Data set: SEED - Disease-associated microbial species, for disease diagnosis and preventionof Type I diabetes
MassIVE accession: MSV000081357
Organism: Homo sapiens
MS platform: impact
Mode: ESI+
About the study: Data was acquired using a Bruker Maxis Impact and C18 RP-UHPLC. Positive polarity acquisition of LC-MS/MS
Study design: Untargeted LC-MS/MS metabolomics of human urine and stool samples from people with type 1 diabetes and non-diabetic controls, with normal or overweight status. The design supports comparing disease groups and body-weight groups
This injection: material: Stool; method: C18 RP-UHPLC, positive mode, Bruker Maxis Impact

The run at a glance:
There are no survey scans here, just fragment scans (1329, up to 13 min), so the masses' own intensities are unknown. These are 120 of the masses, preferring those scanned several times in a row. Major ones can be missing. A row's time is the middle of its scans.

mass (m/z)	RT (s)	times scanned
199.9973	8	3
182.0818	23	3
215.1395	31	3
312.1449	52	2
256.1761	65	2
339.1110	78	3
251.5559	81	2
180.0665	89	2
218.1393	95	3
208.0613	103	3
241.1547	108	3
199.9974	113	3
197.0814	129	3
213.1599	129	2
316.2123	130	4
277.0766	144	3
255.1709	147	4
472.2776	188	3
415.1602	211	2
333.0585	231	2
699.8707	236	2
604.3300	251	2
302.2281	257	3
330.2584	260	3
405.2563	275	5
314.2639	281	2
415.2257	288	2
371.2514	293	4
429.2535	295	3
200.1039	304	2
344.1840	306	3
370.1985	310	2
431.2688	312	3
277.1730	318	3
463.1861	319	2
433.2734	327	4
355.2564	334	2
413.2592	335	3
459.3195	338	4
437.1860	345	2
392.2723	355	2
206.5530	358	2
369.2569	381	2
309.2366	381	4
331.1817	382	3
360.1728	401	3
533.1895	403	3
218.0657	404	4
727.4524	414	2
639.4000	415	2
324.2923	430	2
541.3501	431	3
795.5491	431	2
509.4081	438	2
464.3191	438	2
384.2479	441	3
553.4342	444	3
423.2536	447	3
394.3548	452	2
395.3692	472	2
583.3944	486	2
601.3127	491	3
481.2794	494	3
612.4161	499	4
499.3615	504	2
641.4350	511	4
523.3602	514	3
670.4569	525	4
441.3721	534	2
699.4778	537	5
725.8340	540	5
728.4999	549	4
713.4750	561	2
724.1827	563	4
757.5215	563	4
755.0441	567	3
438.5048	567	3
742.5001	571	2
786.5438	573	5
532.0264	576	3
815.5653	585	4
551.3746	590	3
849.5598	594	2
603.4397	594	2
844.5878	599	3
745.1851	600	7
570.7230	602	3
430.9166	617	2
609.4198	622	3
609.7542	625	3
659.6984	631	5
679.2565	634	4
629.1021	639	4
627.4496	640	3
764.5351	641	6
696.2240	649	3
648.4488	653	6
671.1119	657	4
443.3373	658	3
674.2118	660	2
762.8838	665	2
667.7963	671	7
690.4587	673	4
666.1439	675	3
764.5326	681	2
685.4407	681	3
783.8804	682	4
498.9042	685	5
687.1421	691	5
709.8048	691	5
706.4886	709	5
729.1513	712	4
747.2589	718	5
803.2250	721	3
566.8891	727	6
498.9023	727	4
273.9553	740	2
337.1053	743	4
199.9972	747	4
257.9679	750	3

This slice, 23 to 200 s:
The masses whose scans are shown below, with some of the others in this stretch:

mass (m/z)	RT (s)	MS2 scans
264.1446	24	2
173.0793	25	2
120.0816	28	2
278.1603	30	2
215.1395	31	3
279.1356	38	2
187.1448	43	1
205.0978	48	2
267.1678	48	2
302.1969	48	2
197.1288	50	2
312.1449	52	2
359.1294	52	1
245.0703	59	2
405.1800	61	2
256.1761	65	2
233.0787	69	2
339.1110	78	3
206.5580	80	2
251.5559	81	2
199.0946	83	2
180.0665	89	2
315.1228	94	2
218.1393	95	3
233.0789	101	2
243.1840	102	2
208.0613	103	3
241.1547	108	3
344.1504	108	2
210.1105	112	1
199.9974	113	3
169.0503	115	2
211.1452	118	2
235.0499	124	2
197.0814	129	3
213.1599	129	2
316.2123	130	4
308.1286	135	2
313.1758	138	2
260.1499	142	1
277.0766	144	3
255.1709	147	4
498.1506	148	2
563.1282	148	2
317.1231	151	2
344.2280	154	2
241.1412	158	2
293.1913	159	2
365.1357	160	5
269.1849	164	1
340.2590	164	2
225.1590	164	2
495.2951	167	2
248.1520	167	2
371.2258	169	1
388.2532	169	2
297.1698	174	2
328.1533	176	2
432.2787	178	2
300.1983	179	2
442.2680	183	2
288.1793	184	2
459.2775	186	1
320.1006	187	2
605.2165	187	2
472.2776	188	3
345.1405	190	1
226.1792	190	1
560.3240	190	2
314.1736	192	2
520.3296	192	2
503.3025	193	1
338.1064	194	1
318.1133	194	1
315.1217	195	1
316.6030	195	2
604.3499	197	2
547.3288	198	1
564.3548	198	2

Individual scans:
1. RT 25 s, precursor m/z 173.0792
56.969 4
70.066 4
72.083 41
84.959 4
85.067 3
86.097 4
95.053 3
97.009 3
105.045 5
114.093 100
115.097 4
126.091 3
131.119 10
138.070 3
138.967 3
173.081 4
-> Best ion formula, uncertain: C6H14NaO4+. Another ion of the same compound would help confirm this. Some main peaks are unassigned, so the spectrum may be mixed.

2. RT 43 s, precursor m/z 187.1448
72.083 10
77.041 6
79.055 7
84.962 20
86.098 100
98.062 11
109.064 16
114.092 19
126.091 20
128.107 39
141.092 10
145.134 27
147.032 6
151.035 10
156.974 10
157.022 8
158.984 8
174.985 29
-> Ion C9H19N2O2+, likely [M+H]+ of C9H18N2O2; structure open. (p = 0.87). Likely class: Carboxylic acids and derivatives.
Candidates for C9H18N2O2 [M+H]+, with the chance of each:
N-(5-acetamidopentyl)acetamide, CC(=O)NCCCCCNC(C)=O, p=0.10
not listed, p=0.90
Annotated peaks:
m/z 72.083 C4H10N+
m/z 79.055 C6H7+
m/z 86.098 C5H12N+
m/z 98.062 C5H8NO+ (loss of C4H11NO)
m/z 109.064 C7H9O+
m/z 114.092 C6H12NO+ (loss of C3H7NO)
m/z 126.091 C7H12NO+ (loss of C2H7NO)
m/z 128.107 C7H14NO+ (loss of C2H5NO)
m/z 141.092 C8H13O2+ (loss of CH6N2)
m/z 145.134 C7H17N2O+ (loss of C2H2O)

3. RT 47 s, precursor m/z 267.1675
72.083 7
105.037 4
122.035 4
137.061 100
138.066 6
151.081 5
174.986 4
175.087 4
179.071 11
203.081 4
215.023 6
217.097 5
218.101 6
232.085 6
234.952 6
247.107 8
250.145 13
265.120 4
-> Ion C12H24N2NaO3+, likely [M+Na]+ of C12H24N2O3; structure open. Another ion of the same compound would help confirm this. (p = 0.76).
Annotated peaks:
m/z 137.061 C8H9O2+
m/z 250.145 C12H21NNaO3+ (loss of NH3)

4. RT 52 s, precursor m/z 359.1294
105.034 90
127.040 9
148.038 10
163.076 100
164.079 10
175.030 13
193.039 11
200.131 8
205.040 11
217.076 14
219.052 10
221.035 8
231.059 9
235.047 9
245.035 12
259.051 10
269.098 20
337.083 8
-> Not annotated.

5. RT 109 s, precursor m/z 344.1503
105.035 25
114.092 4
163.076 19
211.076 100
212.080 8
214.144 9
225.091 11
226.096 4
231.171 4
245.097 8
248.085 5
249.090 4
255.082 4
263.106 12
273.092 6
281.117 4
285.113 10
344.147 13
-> Likely calcium adduct ion: CaC13H26N3O5+. (p = 0.51)

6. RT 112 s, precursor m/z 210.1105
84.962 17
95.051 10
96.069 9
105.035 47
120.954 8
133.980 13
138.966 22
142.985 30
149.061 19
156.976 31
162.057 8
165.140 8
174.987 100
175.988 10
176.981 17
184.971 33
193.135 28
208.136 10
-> Likely inorganic or metal-containing ion. (p = 0.80)

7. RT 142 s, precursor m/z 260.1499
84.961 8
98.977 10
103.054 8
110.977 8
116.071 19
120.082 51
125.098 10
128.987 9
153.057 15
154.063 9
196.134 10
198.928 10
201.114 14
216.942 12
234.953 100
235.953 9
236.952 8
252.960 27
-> Best ion formula, uncertain: C12H22NO5+. The call may need more than this one scan. Some main peaks are unassigned, so the spectrum may be mixed.

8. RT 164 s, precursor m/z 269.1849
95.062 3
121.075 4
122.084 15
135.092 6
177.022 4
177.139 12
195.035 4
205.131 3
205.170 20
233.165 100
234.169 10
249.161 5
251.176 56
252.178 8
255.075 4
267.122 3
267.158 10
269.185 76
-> Candidate ion formulas, none certain: C14H25N2O3+, score 0.82. The first would be C14H24N2O3 as [M+H]+. Assuming C14H25N2O3+: peaks explained: 251.176 C14H23N2O2+, 233.165 C14H21N2O+, 205.170 C13H21N2+, 177.139 C11H17N2+, 135.092 C8H11N2+, 121.075 C7H9N2+. Neutral losses: H2O to 251.176, 2 H2O to 233.165, CH2O2 + H2O to 205.170.

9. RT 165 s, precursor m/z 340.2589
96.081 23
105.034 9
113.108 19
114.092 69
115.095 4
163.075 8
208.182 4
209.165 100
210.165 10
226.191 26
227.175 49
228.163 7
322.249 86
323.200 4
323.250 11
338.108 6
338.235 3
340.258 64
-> Likely O=C1CCCCCNC(=O)CCCCCNC(=O)CCCCCN1 (C18H33N3O3, [M+H]+). (p = 0.73). Likely class: Lactams.
Candidates for C18H33N3O3 [M+H]+, with the chance of each:
O=C1CCCCCNC(=O)CCCCCNC(=O)CCCCCN1, p=0.73
not listed, p=0.27
Annotated peaks:
m/z 96.081 C6H10N+
m/z 105.034 C7H5O+
m/z 113.108 C6H13N2+
m/z 114.092 C6H12NO+
m/z 163.075 C10H11O2+
m/z 209.165 C12H21N2O+
m/z 226.191 C12H24N3O+
m/z 227.175 C12H23N2O2+
m/z 322.249 C18H32N3O2+ (loss of H2O)
m/z 340.258 C18H34N3O3+ (precursor)

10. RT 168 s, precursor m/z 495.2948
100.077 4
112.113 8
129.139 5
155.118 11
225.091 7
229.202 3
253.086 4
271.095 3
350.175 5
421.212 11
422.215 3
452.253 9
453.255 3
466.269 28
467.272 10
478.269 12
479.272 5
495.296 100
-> Ion C28H39N4O4+, likely [M+H]+ of C28H38N4O4; structure open. (p = 0.77). Likely class: Macrolactams.
Candidates for C28H38N4O4 [M+H]+, with the chance of each:
O=C1CC2NCCCNCCCCN(CCCN1)C(=O)CCc1ccc(O)c(c1)Oc1ccc2cc1 (in silico), p=0.17
not listed, p=0.83
Annotated peaks:
m/z 100.077 C5H10NO+
m/z 112.113 C7H14N+
m/z 129.139 C7H17N2+
m/z 155.118 C8H15N2O+
m/z 229.202 C11H25N4O+
m/z 253.086 C16H13O3+
m/z 271.095 C16H15O4+
m/z 350.175 C22H24NO3+
m/z 421.212 C25H29N2O4+ (loss of C3H10N2)
m/z 452.253 C26H34N3O4+ (loss of C2H5N)
m/z 466.269 C27H36N3O4+ (loss of CH3N)
m/z 478.269 C28H36N3O4+ (loss of NH3)
m/z 495.296 C28H39N4O4+ (precursor)

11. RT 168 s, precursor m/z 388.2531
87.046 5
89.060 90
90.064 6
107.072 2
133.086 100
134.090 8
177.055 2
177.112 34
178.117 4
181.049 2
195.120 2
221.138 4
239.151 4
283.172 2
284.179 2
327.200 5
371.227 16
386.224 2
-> Likely Octaethylene glycol, OCCOCCOCCOCCOCCOCCOCCOCCO (C16H34O9, [M+NH4]+). (p = 0.88). Likely class: Organooxygen compounds.
Candidates for C16H34O9 [M+NH4]+, with the chance of each:
Octaethylene glycol, OCCOCCOCCOCCOCCOCCOCCOCCO, p=0.88
not listed, p=0.12
Annotated peaks:
m/z 87.046 C4H7O2+
m/z 89.060 C4H9O2+
m/z 133.086 C6H13O3+
m/z 177.112 C8H17O4+
m/z 327.200 C14H31O8+ (loss of C2H7NO)
m/z 371.227 C16H35O9+ (loss of NH3)

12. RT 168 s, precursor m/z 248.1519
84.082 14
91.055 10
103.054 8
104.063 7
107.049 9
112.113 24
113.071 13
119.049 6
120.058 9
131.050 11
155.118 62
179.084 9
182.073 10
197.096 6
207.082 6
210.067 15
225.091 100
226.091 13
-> Best ion formula, uncertain: C11H22NO5+. This scan alone may not settle the call. Some main peaks are unassigned, so the spectrum may be mixed.

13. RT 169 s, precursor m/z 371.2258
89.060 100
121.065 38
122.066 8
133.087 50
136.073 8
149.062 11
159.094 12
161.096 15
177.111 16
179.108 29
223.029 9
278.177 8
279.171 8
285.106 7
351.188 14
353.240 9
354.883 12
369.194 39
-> Elutes with scan 11, and the two masses fit one molecule, C16H34O9, as [M+NH4]+ there and [M+H]+ here. Tentatively Octaethylene glycol, OCCOCCOCCOCCOCCOCCOCCOCCO (C16H34O9, [M+H]+). This scan alone may not settle the call. (p = 0.64).
Candidates for C16H34O9 [M+H]+, with the chance of each:
Octaethylene glycol, OCCOCCOCCOCCOCCOCCOCCOCCO, p=0.64
not listed, p=0.36
Annotated peaks:
m/z 89.060 C4H9O2+
m/z 121.065 C8H9O+
m/z 133.087 C6H13O3+
m/z 149.062 C9H9O2+
m/z 161.096 C11H13O+
m/z 177.111 C8H17O4+
m/z 179.108 C11H15O2+

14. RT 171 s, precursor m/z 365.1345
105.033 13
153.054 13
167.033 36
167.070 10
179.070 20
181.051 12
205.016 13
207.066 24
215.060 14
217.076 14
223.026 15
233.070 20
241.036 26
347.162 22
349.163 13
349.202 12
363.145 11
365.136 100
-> Candidate ion formulas, none certain: C17H21N2O7+, score 0.21.

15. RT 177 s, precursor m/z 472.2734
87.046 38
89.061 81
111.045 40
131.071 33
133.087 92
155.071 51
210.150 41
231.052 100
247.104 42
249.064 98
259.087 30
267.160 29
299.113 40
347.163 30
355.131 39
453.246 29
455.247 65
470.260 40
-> Best ion formula, uncertain: C20H42NO11+. This scan alone may not settle the call. (p = 0.80).
Annotated peaks:
m/z 87.046 C4H7O2+
m/z 89.061 C4H9O2+
m/z 111.045 C6H7O2+
m/z 131.071 C6H11O3+
m/z 133.087 C6H13O3+
m/z 155.071 C8H11O3+
m/z 210.150 C12H20NO2+
m/z 231.052 C9H11O7+
m/z 455.247 C20H39O11+ (loss of NH3)

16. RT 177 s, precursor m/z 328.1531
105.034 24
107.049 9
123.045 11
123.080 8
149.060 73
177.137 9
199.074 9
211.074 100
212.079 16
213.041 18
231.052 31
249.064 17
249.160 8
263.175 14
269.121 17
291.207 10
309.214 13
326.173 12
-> Ion formula C19H22NO4+; adduct and structure open. This scan alone may not settle the call. (p = 0.96).
Annotated peaks:
m/z 105.034 C7H5O+
m/z 107.049 C7H7O+
m/z 123.045 C7H7O2+
m/z 123.080 C8H11O+
m/z 149.060 C9H9O2+
m/z 269.121 C17H17O3+ (loss of C2H5NO)

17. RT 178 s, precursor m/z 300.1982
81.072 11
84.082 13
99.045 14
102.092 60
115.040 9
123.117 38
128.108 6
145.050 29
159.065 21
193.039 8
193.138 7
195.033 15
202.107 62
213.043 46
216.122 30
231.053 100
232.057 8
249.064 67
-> By mass alone: 84.082 C5H10N+, 81.072 C6H9+.

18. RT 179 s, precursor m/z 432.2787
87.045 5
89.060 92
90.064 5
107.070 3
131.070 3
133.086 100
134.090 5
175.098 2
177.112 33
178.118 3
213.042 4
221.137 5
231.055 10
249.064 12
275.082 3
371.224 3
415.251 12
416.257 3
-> Likely Nonaethylene glycol, OCCOCCOCCOCCOCCOCCOCCOCCOCCO (C18H38O10, [M+NH4]+). (p = 0.86). Likely class: Organooxygen compounds.
Candidates for C18H38O10 [M+NH4]+, with the chance of each:
Nonaethylene glycol, OCCOCCOCCOCCOCCOCCOCCOCCOCCO, p=0.86
not listed, p=0.14
Annotated peaks:
m/z 87.045 C4H7O2+
m/z 89.060 C4H9O2+
m/z 133.086 C6H13O3+
m/z 177.112 C8H17O4+
m/z 221.137 C10H21O5+
m/z 415.251 C18H39O10+ (loss of NH3)

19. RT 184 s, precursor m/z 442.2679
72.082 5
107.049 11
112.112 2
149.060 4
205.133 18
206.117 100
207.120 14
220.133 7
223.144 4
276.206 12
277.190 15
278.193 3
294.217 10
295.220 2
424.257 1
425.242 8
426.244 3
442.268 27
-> Ion C25H36N3O4+, likely [M+H]+ of C25H35N3O4; structure open. (p = 0.88). Likely class: Phenols.
Candidates for C25H35N3O4 [M+H]+, with the chance of each:
NCCCCN(CCCNC(=O)CCc1ccc(O)cc1)C(=O)CCc1ccc(O)cc1 (in silico), p=0.11
O=C(CCc1ccc(O)cc1)NCCCCNCCCNC(=O)CCc1ccc(O)cc1 (in silico), p=0.05
not listed, p=0.84
Annotated peaks:
m/z 72.082 C4H10N+
m/z 107.049 C7H7O+
m/z 149.060 C9H9O2+
m/z 205.133 C12H17N2O+
m/z 223.144 C12H19N2O2+
m/z 277.190 C16H25N2O2+
m/z 294.217 C16H28N3O2+
m/z 425.242 C25H33N2O4+ (loss of NH3)
m/z 442.268 C25H36N3O4+ (precursor)

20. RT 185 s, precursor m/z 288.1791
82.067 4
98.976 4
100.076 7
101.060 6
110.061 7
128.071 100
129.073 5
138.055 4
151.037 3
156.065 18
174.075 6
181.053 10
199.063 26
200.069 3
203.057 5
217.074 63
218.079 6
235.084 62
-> Ion C14H26NO5+, likely [M+H]+ of C14H25NO5; structure open. Some main peaks are unassigned, so the spectrum may be mixed.

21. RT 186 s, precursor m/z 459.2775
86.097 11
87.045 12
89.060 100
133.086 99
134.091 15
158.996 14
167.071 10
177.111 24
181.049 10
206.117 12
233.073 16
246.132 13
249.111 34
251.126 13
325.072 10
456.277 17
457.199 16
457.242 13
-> By mass alone: 89.060 C4H9O2+, 87.045 C4H7O2+, 86.097 C5H12N+. Possible markers: 89.060 (polyethylene glycol unit).

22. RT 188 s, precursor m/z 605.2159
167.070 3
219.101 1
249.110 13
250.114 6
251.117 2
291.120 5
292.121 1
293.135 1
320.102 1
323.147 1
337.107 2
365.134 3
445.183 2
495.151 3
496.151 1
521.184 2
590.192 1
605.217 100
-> Tentatively COc1cc(C2c3c(cc(OC)c(OC)c3O)CC(CO)C2COC2OC(CO)C(O)C(O)C2O)cc(OC)c1O or a related isomer (C28H38O13, [M+Na]+). (p = 0.52).
Annotated peaks:
m/z 337.107 C18H18NaO5+
m/z 605.217 C28H38NaO13+ (precursor)

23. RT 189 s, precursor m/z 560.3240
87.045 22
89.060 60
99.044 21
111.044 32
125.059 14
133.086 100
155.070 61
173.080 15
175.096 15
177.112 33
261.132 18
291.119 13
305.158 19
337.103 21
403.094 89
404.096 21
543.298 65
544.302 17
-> Ion C24H50NO13+, likely [M+NH4]+ of C24H46O13; structure open. This scan alone may not settle the call. (p = 0.88).
Annotated peaks:
m/z 87.045 C4H7O2+
m/z 89.060 C4H9O2+
m/z 99.044 C5H7O2+
m/z 111.044 C6H7O2+
m/z 125.059 C7H9O2+
m/z 133.086 C6H13O3+
m/z 155.070 C8H11O3+
m/z 173.080 C8H13O4+
m/z 175.096 C8H15O4+
m/z 177.112 C8H17O4+
m/z 337.103 C9H21O13+
m/z 543.298 C24H47O13+ (loss of NH3)

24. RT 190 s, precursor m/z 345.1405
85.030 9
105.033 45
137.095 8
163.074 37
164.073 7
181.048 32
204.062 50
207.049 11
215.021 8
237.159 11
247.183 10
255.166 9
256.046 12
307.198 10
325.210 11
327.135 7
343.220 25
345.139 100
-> By mass alone: 85.030 C4H5O2+.

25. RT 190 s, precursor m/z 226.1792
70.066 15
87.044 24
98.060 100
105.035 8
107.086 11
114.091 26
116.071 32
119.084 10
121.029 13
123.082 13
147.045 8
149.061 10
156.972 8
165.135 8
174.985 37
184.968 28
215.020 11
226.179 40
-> Ion C13H24NO2+, likely [M+H]+ of C13H23NO2; structure open. (p = 0.73).
Annotated peaks:
m/z 70.066 C4H8N+
m/z 87.044 C4H7O2+
m/z 98.060 C5H8NO+
m/z 105.035 C7H5O+
m/z 107.086 C8H11+
m/z 114.091 C6H12NO+
m/z 116.071 C5H10NO2+
m/z 123.082 C8H11O+
m/z 226.179 C13H24NO2+ (precursor)

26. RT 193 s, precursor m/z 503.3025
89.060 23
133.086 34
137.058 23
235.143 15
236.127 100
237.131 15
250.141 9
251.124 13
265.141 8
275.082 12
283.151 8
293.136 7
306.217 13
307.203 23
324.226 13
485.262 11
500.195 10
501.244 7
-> Likely undecaethylene glycol, OCCOCCOCCOCCOCCOCCOCCOCCOCCOCCOCCO (C22H46O12, [M+H]+). (p = 0.79). Likely class: Organooxygen compounds. This scan alone may not settle the call.
Candidates for C22H46O12 [M+H]+, with the chance of each:
undecaethylene glycol, OCCOCCOCCOCCOCCOCCOCCOCCOCCOCCOCCO, p=0.79
not listed, p=0.21
Annotated peaks:
m/z 89.060 C4H9O2+
m/z 133.086 C6H13O3+

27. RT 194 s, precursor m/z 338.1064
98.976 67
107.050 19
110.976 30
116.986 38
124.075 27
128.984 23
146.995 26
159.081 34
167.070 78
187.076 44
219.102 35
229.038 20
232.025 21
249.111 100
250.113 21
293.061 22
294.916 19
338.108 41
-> Likely calcium adduct ion: CaC12H26O6S+. (p = 0.54)

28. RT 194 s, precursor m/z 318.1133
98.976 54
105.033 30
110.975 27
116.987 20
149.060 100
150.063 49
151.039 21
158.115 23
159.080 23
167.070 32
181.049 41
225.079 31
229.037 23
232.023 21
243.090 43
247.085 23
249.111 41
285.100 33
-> Likely calcium adduct ion: CaC16H22O4+. (p = 0.60)

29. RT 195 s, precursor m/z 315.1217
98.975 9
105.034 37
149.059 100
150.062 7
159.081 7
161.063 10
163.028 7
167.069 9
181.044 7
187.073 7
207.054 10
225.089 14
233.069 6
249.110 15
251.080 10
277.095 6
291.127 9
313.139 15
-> Tentatively Diethylene glycol dibenzoate, O=C(OCCOCCOC(=O)c1ccccc1)c1ccccc1 (C18H18O5, [M+H]+). (p = 0.66). Likely class: Benzene and substituted derivatives. This scan alone may not settle the call.
Candidates for C18H18O5 [M+H]+, with the chance of each:
Diethylene glycol dibenzoate, O=C(OCCOCCOC(=O)c1ccccc1)c1ccccc1, p=0.66
not listed, p=0.34
Annotated peaks:
m/z 105.034 C7H5O+
m/z 149.059 C9H9O2+
m/z 159.081 C11H11O+

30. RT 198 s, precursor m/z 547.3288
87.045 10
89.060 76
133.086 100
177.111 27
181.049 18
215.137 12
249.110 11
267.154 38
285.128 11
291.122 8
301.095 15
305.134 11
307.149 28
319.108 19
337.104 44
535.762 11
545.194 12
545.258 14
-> Likely dodecaethylene glycol, OCCOCCOCCOCCOCCOCCOCCOCCOCCOCCOCCOCCO (C24H50O13, [M+H]+).

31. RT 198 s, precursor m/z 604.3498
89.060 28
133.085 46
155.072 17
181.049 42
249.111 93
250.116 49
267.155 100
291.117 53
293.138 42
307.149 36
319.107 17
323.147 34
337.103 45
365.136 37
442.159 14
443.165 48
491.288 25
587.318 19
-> Ion C26H54NO14+, likely [M+NH4]+ of C26H50O14; structure open. This scan alone may not settle the call. (p = 0.75).
Annotated peaks:
m/z 89.060 C4H9O2+
m/z 133.085 C6H13O3+
m/z 155.072 C8H11O3+
m/z 181.049 C9H9O4+
m/z 249.111 C14H17O4+
m/z 291.117 C23H15+
m/z 293.138 C16H21O5+
m/z 307.149 C24H19+
m/z 337.103 C9H21O13+
m/z 491.288 C24H43O10+

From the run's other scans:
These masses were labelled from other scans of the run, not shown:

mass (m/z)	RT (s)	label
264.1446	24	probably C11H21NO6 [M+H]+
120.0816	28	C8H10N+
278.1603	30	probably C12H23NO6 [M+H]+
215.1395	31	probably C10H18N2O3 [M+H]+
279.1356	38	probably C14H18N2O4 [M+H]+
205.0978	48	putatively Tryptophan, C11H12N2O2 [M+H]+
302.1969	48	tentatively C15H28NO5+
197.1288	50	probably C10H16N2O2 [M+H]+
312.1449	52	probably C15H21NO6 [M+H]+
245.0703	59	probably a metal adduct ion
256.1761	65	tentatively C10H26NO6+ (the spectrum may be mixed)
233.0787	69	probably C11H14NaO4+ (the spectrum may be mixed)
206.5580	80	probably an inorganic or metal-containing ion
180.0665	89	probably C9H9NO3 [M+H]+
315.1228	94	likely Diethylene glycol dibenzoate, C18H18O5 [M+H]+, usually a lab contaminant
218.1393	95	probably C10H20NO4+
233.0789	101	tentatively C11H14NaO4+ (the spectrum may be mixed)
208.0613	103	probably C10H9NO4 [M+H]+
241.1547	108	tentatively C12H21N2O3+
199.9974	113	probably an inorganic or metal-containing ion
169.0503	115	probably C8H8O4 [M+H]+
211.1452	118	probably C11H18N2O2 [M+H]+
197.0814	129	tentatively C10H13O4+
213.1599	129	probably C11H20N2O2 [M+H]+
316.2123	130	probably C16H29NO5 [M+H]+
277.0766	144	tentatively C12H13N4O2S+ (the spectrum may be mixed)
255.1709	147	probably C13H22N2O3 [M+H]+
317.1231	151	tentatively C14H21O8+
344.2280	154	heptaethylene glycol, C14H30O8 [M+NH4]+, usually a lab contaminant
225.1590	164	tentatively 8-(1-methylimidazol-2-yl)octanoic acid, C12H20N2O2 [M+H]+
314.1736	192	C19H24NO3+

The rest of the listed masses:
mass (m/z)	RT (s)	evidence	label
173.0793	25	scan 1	tentatively C6H14NaO4+ (the spectrum may be mixed)
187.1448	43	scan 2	probably C9H18N2O2 [M+H]+
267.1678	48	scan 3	probably C12H24N2O3 [M+Na]+
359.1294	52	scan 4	unlabelled
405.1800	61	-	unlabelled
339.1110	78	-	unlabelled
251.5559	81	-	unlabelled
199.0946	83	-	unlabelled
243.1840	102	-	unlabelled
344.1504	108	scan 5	probably a calcium adduct ion
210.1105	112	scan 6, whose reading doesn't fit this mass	unlabelled
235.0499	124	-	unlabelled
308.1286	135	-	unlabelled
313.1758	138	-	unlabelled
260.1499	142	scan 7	tentatively C12H22NO5+ (the spectrum may be mixed)
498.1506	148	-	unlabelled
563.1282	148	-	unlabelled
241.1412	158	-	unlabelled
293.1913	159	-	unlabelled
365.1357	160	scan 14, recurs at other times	unlabelled (perhaps background, or a peak's tail)
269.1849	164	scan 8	unlabelled
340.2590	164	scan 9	likely O=C1CCCCCNC(=O)CCCCCNC(=O)CCCCCN1, C18H33N3O3 [M+H]+, usually a lab contaminant
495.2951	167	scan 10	probably C28H38N4O4 [M+H]+
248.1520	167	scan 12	tentatively C11H22NO5+ (the spectrum may be mixed)
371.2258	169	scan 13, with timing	probably [M+H]+ of the molecule that gives 388.2532 (likely Octaethylene glycol), usually a lab contaminant
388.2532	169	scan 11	likely Octaethylene glycol, C16H34O9 [M+NH4]+, usually a lab contaminant
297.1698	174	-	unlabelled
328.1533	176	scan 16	probably C19H22NO4+
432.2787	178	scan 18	likely Nonaethylene glycol, C18H38O10 [M+NH4]+, usually a lab contaminant
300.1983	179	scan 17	unlabelled
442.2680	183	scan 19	probably C25H35N3O4 [M+H]+
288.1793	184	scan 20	probably C14H25NO5 [M+H]+ (the spectrum may be mixed)
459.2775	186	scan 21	unlabelled
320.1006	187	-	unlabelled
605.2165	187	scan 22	tentatively COc1cc(C2c3c(cc(OC)c(OC)c3O)CC(CO)C2COC2OC(CO)C(O)C(O)C2O)cc(OC)c1O or an isomer, C28H38O13 [M+Na]+
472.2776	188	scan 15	tentatively C20H42NO11+
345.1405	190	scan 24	unlabelled
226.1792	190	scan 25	probably C13H23NO2 [M+H]+
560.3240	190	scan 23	probably C24H46O13 [M+NH4]+, in a PEG-type series, so probably a contaminant
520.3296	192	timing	probably [M+NH4]+ of the molecule that gives 503.3025 (likely undecaethylene glycol), usually a lab contaminant
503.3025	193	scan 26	likely undecaethylene glycol, C22H46O12 [M+H]+, usually a lab contaminant
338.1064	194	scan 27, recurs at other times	probably a calcium adduct ion (perhaps background, or a peak's tail)
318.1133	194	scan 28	probably a calcium adduct ion
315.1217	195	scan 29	tentatively Diethylene glycol dibenzoate, C18H18O5 [M+H]+, usually a lab contaminant
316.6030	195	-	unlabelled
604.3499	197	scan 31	probably C26H50O14 [M+NH4]+, in a PEG-type series, so probably a contaminant
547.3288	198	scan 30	likely dodecaethylene glycol, C24H50O13 [M+H]+, usually a lab contaminant
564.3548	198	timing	probably [M+NH4]+ of the molecule that gives 547.3288 (likely dodecaethylene glycol), usually a lab contaminant

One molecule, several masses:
- At 169 s, 2 masses probably come from one molecule, likely Octaethylene glycol (C16H34O9), usually a lab contaminant: 388.2532 [M+NH4]+ and 371.2258 [M+H]+.
- At 193 s, 2 masses probably come from one molecule, likely undecaethylene glycol (C22H46O12), usually a lab contaminant: 503.3025 [M+H]+ and 520.3296 [M+NH4]+.
- At 198 s, 2 masses probably come from one molecule, likely dodecaethylene glycol (C24H50O13), usually a lab contaminant: 547.3288 [M+H]+ and 564.3548 [M+NH4]+.